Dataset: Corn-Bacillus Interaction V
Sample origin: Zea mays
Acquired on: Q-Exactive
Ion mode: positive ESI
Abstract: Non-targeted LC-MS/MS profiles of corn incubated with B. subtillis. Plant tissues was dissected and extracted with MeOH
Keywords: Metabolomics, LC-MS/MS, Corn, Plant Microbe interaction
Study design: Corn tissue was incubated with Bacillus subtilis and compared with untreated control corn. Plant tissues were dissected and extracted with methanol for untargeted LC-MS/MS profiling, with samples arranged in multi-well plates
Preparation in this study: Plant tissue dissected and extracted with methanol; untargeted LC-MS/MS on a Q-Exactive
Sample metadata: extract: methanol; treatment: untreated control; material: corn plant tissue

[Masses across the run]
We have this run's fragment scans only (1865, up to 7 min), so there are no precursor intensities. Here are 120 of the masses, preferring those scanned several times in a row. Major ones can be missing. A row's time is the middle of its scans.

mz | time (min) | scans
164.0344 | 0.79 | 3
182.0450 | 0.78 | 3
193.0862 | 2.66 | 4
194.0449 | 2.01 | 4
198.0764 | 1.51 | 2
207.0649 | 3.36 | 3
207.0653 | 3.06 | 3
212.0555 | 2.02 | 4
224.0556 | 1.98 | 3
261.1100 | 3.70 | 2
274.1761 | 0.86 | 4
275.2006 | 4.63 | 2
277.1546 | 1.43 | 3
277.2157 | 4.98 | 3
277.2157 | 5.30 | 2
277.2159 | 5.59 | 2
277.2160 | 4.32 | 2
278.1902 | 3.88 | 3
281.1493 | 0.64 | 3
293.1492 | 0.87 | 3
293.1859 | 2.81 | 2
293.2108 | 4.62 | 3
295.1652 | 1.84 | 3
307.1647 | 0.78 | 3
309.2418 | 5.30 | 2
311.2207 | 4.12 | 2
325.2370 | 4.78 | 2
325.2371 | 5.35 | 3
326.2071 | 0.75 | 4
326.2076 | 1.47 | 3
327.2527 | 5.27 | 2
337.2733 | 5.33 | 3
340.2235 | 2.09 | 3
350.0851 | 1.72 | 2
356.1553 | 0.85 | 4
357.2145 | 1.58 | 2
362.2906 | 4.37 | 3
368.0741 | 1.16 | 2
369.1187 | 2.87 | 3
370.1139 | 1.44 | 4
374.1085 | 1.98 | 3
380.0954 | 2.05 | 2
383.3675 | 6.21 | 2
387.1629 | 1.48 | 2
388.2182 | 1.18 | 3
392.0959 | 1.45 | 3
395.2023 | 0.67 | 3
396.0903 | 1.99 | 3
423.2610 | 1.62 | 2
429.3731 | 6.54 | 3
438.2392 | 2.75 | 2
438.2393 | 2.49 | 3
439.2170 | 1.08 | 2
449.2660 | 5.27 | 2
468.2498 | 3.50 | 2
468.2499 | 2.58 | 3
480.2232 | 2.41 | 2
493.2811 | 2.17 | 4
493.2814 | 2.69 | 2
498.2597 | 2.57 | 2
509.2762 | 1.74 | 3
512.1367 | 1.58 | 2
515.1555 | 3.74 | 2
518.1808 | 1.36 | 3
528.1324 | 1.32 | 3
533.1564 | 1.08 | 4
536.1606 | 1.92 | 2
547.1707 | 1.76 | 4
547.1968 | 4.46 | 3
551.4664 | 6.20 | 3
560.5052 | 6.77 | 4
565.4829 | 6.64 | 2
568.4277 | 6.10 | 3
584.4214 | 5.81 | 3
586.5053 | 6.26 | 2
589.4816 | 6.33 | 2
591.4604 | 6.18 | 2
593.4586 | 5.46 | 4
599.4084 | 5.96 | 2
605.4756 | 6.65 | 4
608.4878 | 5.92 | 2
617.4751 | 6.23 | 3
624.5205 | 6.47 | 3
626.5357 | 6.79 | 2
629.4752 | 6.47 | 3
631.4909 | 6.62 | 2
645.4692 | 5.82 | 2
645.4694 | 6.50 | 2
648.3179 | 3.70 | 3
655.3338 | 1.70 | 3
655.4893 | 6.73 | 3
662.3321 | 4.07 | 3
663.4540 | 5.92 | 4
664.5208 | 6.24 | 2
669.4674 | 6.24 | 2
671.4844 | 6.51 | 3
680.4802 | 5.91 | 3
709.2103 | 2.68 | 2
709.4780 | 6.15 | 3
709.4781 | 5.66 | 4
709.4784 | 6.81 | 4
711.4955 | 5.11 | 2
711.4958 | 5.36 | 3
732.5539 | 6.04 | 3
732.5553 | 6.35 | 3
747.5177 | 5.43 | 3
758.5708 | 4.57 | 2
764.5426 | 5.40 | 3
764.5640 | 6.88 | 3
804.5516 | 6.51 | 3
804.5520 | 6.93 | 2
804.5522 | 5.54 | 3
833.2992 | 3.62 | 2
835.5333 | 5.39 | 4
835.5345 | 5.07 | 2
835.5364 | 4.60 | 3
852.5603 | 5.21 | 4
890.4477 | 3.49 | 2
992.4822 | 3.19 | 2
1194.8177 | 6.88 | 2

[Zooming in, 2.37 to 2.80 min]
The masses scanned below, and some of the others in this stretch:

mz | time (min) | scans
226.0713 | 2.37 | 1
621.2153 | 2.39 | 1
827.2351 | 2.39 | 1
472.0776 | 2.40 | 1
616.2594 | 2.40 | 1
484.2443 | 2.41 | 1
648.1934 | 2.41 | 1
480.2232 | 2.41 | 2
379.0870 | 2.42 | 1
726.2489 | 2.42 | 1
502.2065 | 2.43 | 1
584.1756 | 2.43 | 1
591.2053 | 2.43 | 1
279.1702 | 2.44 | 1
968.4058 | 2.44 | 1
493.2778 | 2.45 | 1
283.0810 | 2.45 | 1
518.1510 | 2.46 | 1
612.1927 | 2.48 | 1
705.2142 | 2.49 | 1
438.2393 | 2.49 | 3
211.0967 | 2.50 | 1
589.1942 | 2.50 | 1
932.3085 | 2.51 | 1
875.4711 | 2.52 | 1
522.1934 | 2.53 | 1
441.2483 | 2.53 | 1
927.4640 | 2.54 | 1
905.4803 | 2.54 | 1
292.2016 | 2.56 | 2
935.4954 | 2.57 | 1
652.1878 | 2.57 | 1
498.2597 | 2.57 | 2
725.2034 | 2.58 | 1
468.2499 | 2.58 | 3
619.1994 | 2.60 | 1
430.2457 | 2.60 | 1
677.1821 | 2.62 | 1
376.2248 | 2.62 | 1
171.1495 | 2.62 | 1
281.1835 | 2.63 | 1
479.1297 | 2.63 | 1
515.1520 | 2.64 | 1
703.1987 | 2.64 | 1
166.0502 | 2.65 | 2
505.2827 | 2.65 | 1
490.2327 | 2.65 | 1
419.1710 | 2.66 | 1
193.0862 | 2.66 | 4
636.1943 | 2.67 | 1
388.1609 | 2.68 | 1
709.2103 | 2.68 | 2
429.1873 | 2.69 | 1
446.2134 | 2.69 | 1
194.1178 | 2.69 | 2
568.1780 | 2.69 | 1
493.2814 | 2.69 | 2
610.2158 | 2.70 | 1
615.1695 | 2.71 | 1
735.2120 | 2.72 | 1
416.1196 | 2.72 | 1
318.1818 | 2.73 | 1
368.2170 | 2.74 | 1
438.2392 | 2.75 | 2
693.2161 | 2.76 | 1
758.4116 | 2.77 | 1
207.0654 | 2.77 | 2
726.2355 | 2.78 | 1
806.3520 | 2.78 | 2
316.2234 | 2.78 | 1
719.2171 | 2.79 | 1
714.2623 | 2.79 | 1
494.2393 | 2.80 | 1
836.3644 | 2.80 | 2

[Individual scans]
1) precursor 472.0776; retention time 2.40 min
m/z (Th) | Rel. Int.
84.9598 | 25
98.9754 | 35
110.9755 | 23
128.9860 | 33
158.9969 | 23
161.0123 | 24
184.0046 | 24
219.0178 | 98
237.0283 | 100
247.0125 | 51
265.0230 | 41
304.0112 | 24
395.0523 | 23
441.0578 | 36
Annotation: Likely metal adduct ion.

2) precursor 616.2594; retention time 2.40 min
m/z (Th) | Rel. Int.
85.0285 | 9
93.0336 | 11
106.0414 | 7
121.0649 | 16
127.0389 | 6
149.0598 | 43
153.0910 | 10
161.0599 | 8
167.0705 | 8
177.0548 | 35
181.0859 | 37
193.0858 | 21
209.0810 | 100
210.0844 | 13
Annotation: [M+NH4]+ of C28H38O14; a weak lead is COc1cc(C(O)C(COC2OC(CO)C(O)C(O)C2O)Oc2c(OC)cc(C=CCO)cc2OC)cc(OC)c1O or something close to it.
Ranked candidates for C28H38O14 [M+NH4]+:
  COc1cc(C(O)C(COC2OC(CO)C(O)C(O)C2O)Oc2c(OC)cc(C=CCO)cc2OC)cc(OC)c1O: 7%
  COc1cc(C=CCO)cc(OC)c1OC(CO)C(O)c1cc(OC)c(OC2OC(CO)C(O)C(O)C2O)c(OC)c1: 4%
  COc1cc(C(O)C(COC2C(O)OC(CO)C(O)C2O)Oc2c(OC)cc(C=CCO)cc2OC)cc(OC)c1O: 3%
  other: 86%
Annotated peaks:
  85.0285 = C4H5O2+
  93.0336 = C6H5O+
  121.0649 = C8H9O+
  127.0389 = C6H7O3+
  149.0598 = C9H9O2+
  153.0910 = C9H13O2+
  161.0599 = C10H9O2+
  167.0705 = C9H11O3+
  177.0548 = C10H9O3+
  181.0859 = C10H13O3+
  193.0858 = C11H13O3+
  209.0810 = C11H13O4+

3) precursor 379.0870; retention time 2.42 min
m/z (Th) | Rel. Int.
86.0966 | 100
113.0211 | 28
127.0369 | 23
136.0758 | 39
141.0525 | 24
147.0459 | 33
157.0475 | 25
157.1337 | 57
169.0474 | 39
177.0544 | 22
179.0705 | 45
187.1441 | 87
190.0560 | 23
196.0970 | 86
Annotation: Fragments with one fitting formula: 157.1337 C8H17N2O+, 136.0758 C8H10NO+, 86.0966 C5H12N+. Formula: undetermined. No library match.

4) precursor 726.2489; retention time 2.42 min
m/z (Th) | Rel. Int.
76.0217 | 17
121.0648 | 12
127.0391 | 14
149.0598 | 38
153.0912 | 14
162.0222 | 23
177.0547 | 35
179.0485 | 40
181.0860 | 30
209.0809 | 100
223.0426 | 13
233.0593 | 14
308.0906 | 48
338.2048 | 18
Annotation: Ion formula probably C32H44N3O14S+.
Ranked candidates for C32H43N3O14S [M+H]+:
  COc1cc(C(SCC(NC(=O)CCC(N)C(=O)O)C(=O)NCC(=O)O)C(CO)Oc2c(OC)cc(C=CCO)cc2OC)cc(OC)c1O (in silico): 12%
  other: 88%
Annotated peaks:
  76.0217 = C2H6NS+
  121.0648 = C8H9O+
  127.0391 = C6H7O3+
  149.0598 = C9H9O2+
  153.0912 = C9H13O2+
  162.0222 = C5H8NO3S+
  177.0547 = C10H9O3+
  181.0860 = C10H13O3+
  209.0809 = C11H13O4+
  223.0426 = C11H11O3S+

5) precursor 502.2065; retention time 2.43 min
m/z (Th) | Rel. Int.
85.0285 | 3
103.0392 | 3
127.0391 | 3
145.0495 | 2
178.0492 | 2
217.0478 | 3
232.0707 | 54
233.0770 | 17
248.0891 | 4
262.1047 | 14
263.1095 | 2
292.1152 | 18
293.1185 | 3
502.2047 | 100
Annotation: Ion C24H33NNaO9+, likely [M+Na]+ of C24H33NO9; structure open.
Ranked candidates for C24H33NO9 [M+Na]+:
  COc1cc(C(NCCO)C(CO)Oc2c(OC)cc(C=CCO)cc2OC)cc(OC)c1O (in silico): 20%
  other: 80%
Annotated peaks:
  85.0285 = C4H5O2+
  103.0392 = C4H7O3+
  127.0391 = C6H7O3+
  145.0495 = C6H9O4+
  178.0492 = C9H8NO3+
  217.0478 = C10H10NaO4+
  232.0707 = C11H13NaO4+•
  248.0891 = C11H15NNaO4+
  262.1047 = C12H17NNaO4+
  292.1152 = C13H19NNaO5+
  502.2047 = C24H33NNaO9+ (precursor)

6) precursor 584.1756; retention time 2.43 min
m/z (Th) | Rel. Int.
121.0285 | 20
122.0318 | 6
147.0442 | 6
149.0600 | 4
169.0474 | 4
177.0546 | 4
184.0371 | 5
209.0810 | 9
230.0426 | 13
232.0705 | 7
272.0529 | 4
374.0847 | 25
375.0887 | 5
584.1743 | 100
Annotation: Formula: undetermined. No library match.

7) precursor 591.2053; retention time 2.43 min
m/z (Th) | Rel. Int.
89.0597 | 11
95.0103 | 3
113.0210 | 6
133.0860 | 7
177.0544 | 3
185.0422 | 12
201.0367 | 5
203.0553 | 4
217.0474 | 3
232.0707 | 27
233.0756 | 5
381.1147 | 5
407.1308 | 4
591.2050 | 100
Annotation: Ion C27H36NaO13+, likely [M+Na]+ of C27H36O13; structure open.
Ranked candidates for C27H36O13 [M+Na]+:
  Citrusin B, COc1cc(C(O)C(CO)Oc2c(OC)cc(C=CCO)cc2OC)ccc1OC1OC(CO)C(O)C(O)C1O: 6%
  COc1cc(C(O)C(COC2OC(CO)C(O)C(O)C2O)Oc2c(OC)cc(C=CCO)cc2OC)ccc1O: 5%
  Guaiacylglycerol beta-sinapyl ether 7-O-glucoside, COc1cc(C(OC2OC(CO)C(O)C(O)C2O)C(CO)Oc2c(OC)cc(C=CCO)cc2OC)ccc1O: 5%
  other: 84%
Annotated peaks:
  89.0597 = C4H9O2+
  95.0103 = C3H4NaO2+
  113.0210 = C3H6NaO3+
  133.0860 = C6H13O3+
  177.0544 = C10H9O3+
  185.0422 = C6H10NaO5+
  201.0367 = C6H10NaO6+
  203.0553 = C8H11O6+
  217.0474 = C10H10NaO4+
  232.0707 = C11H13NaO4+•
  381.1147 = C16H22NaO9+
  407.1308 = C18H24NaO9+ loss of C9H12O4
  591.2050 = C27H36NaO13+ (precursor)

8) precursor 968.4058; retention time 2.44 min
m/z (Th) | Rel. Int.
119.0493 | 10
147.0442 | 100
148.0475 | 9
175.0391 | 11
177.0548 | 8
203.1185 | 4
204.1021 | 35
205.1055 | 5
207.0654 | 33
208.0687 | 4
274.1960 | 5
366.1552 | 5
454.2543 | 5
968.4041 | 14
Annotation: Ion formula probably C48H62N3O18+.
Annotated peaks:
  119.0493 = C8H7O+
  147.0442 = C9H7O2+
  175.0391 = C10H7O3+
  177.0548 = C10H9O3+
  203.1185 = C12H15N2O+
  204.1021 = C12H14NO2+
  207.0654 = C11H11O4+
  366.1552 = C18H24NO7+
  968.4041 = C48H62N3O18+ (precursor)

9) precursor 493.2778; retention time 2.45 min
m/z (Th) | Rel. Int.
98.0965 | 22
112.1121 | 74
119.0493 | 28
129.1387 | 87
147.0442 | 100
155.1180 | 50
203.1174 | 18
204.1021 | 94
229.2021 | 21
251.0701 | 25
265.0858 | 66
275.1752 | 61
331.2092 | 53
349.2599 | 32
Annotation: Fragments with one fitting formula: 155.1180 C8H15N2O+, 129.1387 C7H17N2+, 112.1121 C7H14N+, 98.0965 C6H12N+. Formula: undetermined. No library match.

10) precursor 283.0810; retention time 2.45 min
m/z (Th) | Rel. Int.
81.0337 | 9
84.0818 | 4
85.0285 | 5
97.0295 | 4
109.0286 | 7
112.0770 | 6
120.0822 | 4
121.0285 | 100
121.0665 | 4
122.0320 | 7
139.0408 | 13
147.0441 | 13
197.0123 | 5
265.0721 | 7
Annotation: The ion is C13H15O7+. This scan alone may not settle the call.
Annotated peaks:
  81.0337 = C5H5O+
  85.0285 = C4H5O2+ loss of C9H10O5
  109.0286 = C6H5O2+ loss of C7H10O5
  121.0285 = C7H5O2+ loss of C6H10O5
  147.0441 = C9H7O2+ loss of C4H8O5

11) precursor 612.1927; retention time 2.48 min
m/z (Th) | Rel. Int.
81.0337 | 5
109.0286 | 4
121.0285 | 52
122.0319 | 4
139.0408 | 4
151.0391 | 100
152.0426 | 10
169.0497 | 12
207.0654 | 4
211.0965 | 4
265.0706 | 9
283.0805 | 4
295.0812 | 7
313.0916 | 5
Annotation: [M+NH4]+ of C27H30O15; probably COc1cc2ccc1OC1OC(COC(=O)c3ccc(cc3)OC3OC(COC2=O)C(O)C(O)C3O)C(O)C(O)C1O or a near isomer.
Annotated peaks:
  81.0337 = C5H5O+
  109.0286 = C6H5O2+
  121.0285 = C7H5O2+
  151.0391 = C8H7O3+
  169.0497 = C8H9O4+
  265.0706 = C13H13O6+
  283.0805 = C13H15O7+
  295.0812 = C14H15O7+
  313.0916 = C14H17O8+

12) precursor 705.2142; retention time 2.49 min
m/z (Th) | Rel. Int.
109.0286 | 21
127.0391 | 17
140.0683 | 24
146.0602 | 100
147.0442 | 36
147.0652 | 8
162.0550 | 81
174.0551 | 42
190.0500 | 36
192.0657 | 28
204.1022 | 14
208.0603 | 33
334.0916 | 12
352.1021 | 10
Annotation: Fragments with one fitting formula: 127.0391 C6H7O3+, 109.0286 C6H5O2+. Formula: undetermined. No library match.

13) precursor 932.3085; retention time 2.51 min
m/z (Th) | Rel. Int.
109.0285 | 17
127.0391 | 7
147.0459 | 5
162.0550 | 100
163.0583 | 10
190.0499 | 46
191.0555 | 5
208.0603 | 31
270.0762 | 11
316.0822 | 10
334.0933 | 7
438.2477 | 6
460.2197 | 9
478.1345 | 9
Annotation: Fragments with one fitting formula: 127.0391 C6H7O3+, 109.0285 C6H5O2+. Formula: undetermined. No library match.

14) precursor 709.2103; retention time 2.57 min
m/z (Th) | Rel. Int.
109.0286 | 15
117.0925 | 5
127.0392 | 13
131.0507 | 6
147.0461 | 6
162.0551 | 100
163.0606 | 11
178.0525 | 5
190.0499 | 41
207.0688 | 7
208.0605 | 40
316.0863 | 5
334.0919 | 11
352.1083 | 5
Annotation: Fragments with one fitting formula: 127.0392 C6H7O3+, 109.0286 C6H5O2+. Formula: undetermined. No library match.

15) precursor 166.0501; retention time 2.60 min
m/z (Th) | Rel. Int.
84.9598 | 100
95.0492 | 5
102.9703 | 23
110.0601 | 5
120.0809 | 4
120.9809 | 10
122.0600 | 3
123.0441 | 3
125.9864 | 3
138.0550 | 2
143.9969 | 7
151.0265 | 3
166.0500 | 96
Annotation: Reads as calcium adduct ion (CaC2H12N3O3+).

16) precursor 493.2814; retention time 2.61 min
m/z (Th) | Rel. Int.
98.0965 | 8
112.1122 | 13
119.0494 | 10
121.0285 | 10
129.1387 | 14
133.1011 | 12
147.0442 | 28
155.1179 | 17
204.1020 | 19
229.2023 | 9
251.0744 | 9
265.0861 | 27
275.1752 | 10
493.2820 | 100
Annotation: [M+H]+ of C28H36N4O4; a weak lead is O=C1C2c3cc(ccc3OC2c2ccc(O)cc2)C2CC(O)=NCCCN1CCCCNCCCN2 or something close to it. This scan alone may not settle the call.
Ranked candidates for C28H36N4O4 [M+H]+:
  O=C1C2c3cc(ccc3OC2c2ccc(O)cc2)C2CC(O)=NCCCN1CCCCNCCCN2: 30%
  O=C1CC2NCCCCNCCCN(CCCN1)C(=O)C1c3cc2ccc3OC1c1ccc(O)cc1: 7%
  O=C1CC2NCCCNCCCCN(CCCN1)C(=O)C=Cc1ccc(O)c(c1)Oc1ccc2cc1: 6%
  O=C1CC2NCCCNCCCCN(CCCN1)C(=O)C1c3c(cccc32)OC1c1ccc(O)cc1: 5%
  other: 52%
Annotated peaks:
  98.0965 = C6H12N+
  112.1122 = C7H14N+
  119.0494 = C8H7O+
  121.0285 = C7H5O2+
  129.1387 = C7H17N2+
  133.1011 = C10H13+
  147.0442 = C9H7O2+
  155.1179 = C8H15N2O+
  204.1020 = C12H14NO2+
  229.2023 = C11H25N4O+
  265.0861 = C17H13O3+
  275.1752 = C16H23N2O2+
  493.2820 = C28H37N4O4+ (precursor)

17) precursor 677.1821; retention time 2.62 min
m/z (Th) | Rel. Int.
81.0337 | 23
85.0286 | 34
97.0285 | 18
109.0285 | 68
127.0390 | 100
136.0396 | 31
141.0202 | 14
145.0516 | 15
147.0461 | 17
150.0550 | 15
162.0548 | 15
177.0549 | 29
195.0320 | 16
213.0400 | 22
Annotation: Fragments with one fitting formula: 127.0390 C6H7O3+, 109.0285 C6H5O2+, 97.0285 C5H5O2+, 85.0286 C4H5O2+, 81.0337 C5H5O+. Formula: undetermined. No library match.

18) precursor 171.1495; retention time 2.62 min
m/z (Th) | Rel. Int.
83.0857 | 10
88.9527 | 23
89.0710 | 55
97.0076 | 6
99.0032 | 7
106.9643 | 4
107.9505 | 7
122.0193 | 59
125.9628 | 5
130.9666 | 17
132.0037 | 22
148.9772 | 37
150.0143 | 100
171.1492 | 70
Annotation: Ion formula probably C9H19N2O+. This spectrum alone may not be enough to confirm it. Some main peaks are unassigned, so the spectrum may be mixed.

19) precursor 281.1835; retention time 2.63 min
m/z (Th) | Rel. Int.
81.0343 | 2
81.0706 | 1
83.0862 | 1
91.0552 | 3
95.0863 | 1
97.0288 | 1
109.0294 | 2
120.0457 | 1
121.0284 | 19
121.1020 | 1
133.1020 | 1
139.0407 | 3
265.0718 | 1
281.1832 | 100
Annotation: [M+Na]+ of C13H26N2O3; probably Leu-leu-ome, COC(=O)C(CC(C)C)NC(=O)C(N)CC(C)C or a near isomer. Likely class: Carboxylic acids and derivatives. Another ion of the same compound would help confirm this.
Annotated peaks:
  81.0343 = C5H5O+
  81.0706 = C6H9+
  83.0862 = C6H11+ loss of C7H15N2NaO3
  91.0552 = C7H7+
  95.0863 = C7H11+ loss of C6H15N2NaO3
  97.0288 = C5H5O2+
  109.0294 = C6H5O2+
  121.0284 = C7H5O2+
  121.1020 = C9H13+
  281.1832 = C13H26N2NaO3+ (precursor)

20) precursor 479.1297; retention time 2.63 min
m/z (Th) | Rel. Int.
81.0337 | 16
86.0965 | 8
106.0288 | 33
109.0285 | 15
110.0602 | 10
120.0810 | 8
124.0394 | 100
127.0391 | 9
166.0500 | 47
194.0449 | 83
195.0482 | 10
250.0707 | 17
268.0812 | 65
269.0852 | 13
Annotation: Fragments with one fitting formula: 127.0391 C6H7O3+, 124.0394 C6H6NO2+, 120.0810 C8H10N+, 110.0602 C6H8NO+, 109.0285 C6H5O2+, 86.0965 C5H12N+, 81.0337 C5H5O+. Formula: undetermined. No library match.

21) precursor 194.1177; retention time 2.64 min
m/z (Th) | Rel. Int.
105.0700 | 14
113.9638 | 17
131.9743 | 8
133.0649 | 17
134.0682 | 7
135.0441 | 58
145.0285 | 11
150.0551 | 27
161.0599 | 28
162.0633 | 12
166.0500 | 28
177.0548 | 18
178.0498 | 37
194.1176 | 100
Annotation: Ion formula probably C11H16NO2+.

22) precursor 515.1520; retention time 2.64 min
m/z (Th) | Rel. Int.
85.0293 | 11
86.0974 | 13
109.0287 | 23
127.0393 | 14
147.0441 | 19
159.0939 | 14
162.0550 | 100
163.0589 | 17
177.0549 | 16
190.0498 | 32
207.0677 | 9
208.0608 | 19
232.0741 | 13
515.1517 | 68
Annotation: Fragments with one fitting formula: 127.0393 C6H7O3+, 109.0287 C6H5O2+. Formula: undetermined. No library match.

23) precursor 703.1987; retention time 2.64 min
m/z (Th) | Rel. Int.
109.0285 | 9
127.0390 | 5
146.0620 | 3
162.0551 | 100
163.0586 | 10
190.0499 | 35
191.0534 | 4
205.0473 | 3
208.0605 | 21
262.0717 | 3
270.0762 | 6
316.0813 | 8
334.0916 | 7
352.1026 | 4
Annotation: Fragments with one fitting formula: 127.0390 C6H7O3+, 109.0285 C6H5O2+. Formula: undetermined. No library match.

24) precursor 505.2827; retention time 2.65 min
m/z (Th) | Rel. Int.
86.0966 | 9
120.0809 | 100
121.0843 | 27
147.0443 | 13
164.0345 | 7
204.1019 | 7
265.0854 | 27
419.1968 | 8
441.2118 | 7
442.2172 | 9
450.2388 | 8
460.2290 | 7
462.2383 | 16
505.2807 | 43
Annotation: Fragments with one fitting formula: 120.0809 C8H10N+, 86.0966 C5H12N+. Formula: undetermined. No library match.

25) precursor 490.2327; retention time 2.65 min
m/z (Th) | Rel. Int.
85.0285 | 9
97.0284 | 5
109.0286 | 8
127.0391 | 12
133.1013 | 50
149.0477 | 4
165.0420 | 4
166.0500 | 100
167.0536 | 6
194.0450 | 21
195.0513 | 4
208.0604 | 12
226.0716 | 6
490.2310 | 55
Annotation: Ion formula probably C26H33N3NaO5+. This scan alone may not settle the call.
Ranked candidates for C26H33N3O5 [M+Na]+:
  COc1cc(C=CC(=O)N(CCCCN)CCCNC(=O)C=Cc2ccc(O)cc2)ccc1O: 5%
  COc1cc(C=CC(=O)N(CCCN)CCCCNC(=O)C=Cc2ccc(O)cc2)ccc1O: 4%
  COc1cc(C=CC(=O)N(CCCCNCCCN)C(=O)C=Cc2ccc(O)cc2)ccc1O (in silico): 3%
  COc1cc(C=CC(=O)NCCCCN(CCCN)C(=O)C=Cc2ccc(O)cc2)ccc1O: 3%
  COc1cc(C=CC(=O)NCCCN(CCCCN)C(=O)C=Cc2ccc(O)cc2)ccc1O: 3%
  other: 82%
Annotated peaks:
  85.0285 = C4H5O2+
  97.0284 = C5H5O2+
  109.0286 = C6H5O2+
  127.0391 = C6H7O3+
  133.1013 = C10H13+
  166.0500 = C8H8NO3+
  194.0450 = C9H8NO4+
  208.0604 = C10H10NO4+
  226.0716 = C10H12NO5+
  490.2310 = C26H33N3NaO5+ (precursor)

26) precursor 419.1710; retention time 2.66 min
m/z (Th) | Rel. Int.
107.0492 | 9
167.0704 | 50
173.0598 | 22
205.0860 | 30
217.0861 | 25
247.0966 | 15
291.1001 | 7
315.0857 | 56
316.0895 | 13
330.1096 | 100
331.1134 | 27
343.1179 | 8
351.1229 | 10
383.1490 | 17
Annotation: [M+H]+ of C22H26O8; probably syringaresinol, COc1cc(C2OCC3C(c4cc(OC)c(O)c(OC)c4)OCC23)cc(OC)c1O or a near isomer.
Ranked candidates for C22H26O8 [M+H]+:
  syringaresinol, COc1cc(C2OCC3C(c4cc(OC)c(O)c(OC)c4)OCC23)cc(OC)c1O: 33%
  other: 67%
Annotated peaks:
  107.0492 = C7H7O+
  167.0704 = C9H11O3+
  173.0598 = C11H9O2+
  205.0860 = C12H13O3+
  217.0861 = C13H13O3+
  247.0966 = C14H15O4+ loss of C8H12O4
  315.0857 = C17H15O6+ loss of C5H12O2
  330.1096 = C18H18O6+•
  343.1179 = C19H19O6+ loss of C3H8O2
  351.1229 = C21H19O5+
  383.1490 = C22H23O6+ loss of 2 H2O

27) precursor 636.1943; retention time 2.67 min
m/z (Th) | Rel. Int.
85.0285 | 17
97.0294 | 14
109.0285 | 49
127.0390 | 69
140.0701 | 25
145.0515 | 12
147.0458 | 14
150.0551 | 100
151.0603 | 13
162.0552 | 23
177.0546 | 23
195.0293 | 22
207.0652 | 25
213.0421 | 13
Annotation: Fragments with one fitting formula: 127.0390 C6H7O3+, 109.0285 C6H5O2+, 85.0285 C4H5O2+. Formula: undetermined. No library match.

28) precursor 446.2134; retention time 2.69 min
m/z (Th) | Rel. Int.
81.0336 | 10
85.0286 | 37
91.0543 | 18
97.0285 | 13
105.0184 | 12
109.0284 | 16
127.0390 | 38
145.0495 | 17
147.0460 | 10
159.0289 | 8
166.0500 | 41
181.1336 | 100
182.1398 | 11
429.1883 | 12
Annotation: Losses from the precursor: NH3 to 429.1883. Tentative formulas, best first: C19H32N3O9+ 0.88. Under C19H32N3O9+: peaks explained: 429.1883 C19H29N2O9+, 181.1336 C10H17N2O+, 166.0500 C8H8NO3+, 159.0289 C6H7O5+, 145.0495 C6H9O4+, 127.0390 C6H7O3+, 109.0284 C6H5O2+, 105.0184 C3H5O4+, 97.0285 C5H5O2+, 91.0543 C7H7+, 85.0286 C4H5O2+, 81.0336 C5H5O+. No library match.

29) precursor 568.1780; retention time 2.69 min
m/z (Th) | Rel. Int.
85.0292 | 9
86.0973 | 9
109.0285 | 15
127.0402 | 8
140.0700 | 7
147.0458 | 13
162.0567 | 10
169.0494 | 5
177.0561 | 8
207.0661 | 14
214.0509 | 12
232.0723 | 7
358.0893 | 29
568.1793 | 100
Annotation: Fragments with one fitting formula: 109.0285 C6H5O2+, 85.0292 C4H5O2+. Formula: undetermined. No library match.

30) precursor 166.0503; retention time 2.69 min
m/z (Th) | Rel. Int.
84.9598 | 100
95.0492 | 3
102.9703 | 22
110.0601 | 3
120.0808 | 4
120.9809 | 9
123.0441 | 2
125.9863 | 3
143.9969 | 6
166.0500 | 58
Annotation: Reads as calcium adduct ion (CaC2H12N3O3+).

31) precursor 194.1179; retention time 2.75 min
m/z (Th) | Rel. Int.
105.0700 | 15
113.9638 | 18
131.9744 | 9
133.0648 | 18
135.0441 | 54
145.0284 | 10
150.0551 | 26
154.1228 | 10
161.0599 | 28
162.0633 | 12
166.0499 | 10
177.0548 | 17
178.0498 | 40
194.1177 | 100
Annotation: Ion formula probably C11H16NO2+.

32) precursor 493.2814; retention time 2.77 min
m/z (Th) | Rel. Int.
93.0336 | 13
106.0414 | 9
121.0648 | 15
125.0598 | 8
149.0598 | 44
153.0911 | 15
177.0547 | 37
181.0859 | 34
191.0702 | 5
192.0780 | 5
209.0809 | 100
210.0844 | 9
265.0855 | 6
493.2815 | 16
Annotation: Ion formula probably C28H37N4O4+. This scan alone may not settle the call.
Annotated peaks:
  93.0336 = C6H5O+
  121.0648 = C8H9O+
  125.0598 = C7H9O2+
  149.0598 = C9H9O2+
  153.0911 = C9H13O2+
  177.0547 = C10H9O3+
  181.0859 = C10H13O3+
  191.0702 = C11H11O3+
  209.0809 = C11H13O4+
  265.0855 = C17H13O3+
  493.2815 = C28H37N4O4+ (precursor)

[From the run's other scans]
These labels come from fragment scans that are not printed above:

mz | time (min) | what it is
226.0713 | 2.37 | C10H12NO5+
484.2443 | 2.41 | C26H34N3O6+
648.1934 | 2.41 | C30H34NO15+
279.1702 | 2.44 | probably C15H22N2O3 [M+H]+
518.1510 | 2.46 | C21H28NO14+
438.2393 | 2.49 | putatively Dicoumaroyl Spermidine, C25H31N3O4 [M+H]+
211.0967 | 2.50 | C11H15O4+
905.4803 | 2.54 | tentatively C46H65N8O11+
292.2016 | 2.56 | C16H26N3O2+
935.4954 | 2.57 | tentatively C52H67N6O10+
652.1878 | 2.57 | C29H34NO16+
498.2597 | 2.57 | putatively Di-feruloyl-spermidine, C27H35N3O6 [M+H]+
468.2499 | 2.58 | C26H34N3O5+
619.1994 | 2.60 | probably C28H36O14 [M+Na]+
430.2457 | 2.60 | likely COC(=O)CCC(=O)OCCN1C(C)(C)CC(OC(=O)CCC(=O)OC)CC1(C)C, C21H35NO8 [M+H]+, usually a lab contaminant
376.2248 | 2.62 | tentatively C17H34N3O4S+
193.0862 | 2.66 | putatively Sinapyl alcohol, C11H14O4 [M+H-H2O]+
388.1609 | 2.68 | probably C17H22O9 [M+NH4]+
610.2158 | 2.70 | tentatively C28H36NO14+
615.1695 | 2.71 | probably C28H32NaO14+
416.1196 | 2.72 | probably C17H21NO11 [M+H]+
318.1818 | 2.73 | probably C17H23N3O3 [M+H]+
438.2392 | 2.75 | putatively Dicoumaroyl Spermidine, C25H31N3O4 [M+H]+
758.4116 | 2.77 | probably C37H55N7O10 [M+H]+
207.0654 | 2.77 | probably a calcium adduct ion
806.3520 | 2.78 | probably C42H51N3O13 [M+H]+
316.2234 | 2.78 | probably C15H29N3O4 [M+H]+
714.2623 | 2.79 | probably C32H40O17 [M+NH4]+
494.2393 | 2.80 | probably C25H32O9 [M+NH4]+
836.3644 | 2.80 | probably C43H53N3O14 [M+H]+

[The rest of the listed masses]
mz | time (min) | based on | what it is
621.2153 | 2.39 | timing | probably [M+Na]+ of the molecule that gives 616.2594 (C28H38O14)
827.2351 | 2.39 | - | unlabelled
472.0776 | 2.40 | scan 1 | probably a metal adduct ion
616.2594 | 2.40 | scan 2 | tentatively COc1cc(C(O)C(COC2OC(CO)C(O)C(O)C2O)Oc2c(OC)cc(C=CCO)cc2OC)cc(OC)c1O or an isomer, C28H38O14 [M+NH4]+
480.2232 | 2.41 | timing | probably [M+H]+ of the molecule that gives 502.2065 (C24H33NO9)
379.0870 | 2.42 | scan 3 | unlabelled
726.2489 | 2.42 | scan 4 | tentatively C32H44N3O14S+
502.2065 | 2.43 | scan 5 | probably C24H33NO9 [M+Na]+
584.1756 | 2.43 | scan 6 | unlabelled
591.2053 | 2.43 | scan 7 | probably C27H36O13 [M+Na]+
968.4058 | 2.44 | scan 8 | tentatively C48H62N3O18+
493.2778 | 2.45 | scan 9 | unlabelled
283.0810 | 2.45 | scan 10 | probably C13H15O7+
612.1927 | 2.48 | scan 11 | likely COc1cc2ccc1OC1OC(COC(=O)c3ccc(cc3)OC3OC(COC2=O)C(O)C(O)C3O)C(O)C(O)C1O or an isomer, C27H30O15 [M+NH4]+
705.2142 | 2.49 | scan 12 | unlabelled
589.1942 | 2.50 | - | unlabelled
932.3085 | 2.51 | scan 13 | unlabelled
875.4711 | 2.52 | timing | probably [2M+H]+ of the molecule that gives 438.2393 (putatively Dicoumaroyl Spermidine)
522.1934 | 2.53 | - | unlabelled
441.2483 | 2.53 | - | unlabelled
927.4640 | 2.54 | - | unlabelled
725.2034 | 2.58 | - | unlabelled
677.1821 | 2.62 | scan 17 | unlabelled
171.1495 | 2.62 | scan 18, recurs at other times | tentatively C9H19N2O+ (the spectrum may be mixed) (perhaps background, or a peak's tail)
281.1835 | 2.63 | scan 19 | likely Leu-leu-ome or an isomer, C13H26N2O3 [M+Na]+
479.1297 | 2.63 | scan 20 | unlabelled
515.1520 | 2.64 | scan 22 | unlabelled
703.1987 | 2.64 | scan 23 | unlabelled
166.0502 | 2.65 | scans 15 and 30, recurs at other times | probably a calcium adduct ion (perhaps background, or a peak's tail)
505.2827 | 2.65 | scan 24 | unlabelled
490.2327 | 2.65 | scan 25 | tentatively C26H33N3NaO5+
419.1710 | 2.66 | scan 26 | likely syringaresinol or an isomer, C22H26O8 [M+H]+
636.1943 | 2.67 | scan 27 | unlabelled
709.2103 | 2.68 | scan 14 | unlabelled
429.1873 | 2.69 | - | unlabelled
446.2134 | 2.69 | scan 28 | unlabelled
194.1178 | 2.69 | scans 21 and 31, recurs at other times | tentatively C11H16NO2+ (perhaps background, or a peak's tail)
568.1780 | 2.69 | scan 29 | unlabelled
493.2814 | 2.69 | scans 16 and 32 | tentatively O=C1C2c3cc(ccc3OC2c2ccc(O)cc2)C2CC(O)=NCCCN1CCCCNCCCN2 or an isomer, C28H36N4O4 [M+H]+
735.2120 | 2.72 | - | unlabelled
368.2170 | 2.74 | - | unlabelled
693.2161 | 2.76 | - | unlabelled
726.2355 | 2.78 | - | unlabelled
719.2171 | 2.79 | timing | probably [M+Na]+ of the molecule that gives 714.2623 (C32H40O17)

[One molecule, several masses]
- At 2.40 min, 2 masses probably come from one molecule, tentatively COc1cc(C(O)C(COC2OC(CO)C(O)C(O)C2O)Oc2c(OC)cc(C=CCO)cc2OC)cc(OC)c1O or an isomer (C28H38O14): 616.2594 [M+NH4]+ and 621.2153 [M+Na]+.
- At 2.43 min, 2 masses probably come from one molecule, C24H33NO9: 502.2065 [M+Na]+ and 480.2232 [M+H]+.
- At 2.49 min, 2 masses probably come from one molecule, putatively Dicoumaroyl Spermidine (C25H31N3O4): 438.2393 [M+H]+ and 875.4711 [2M+H]+.
- At 2.79 min, 2 masses probably come from one molecule, C32H40O17: 714.2623 [M+NH4]+ and 719.2171 [M+Na]+.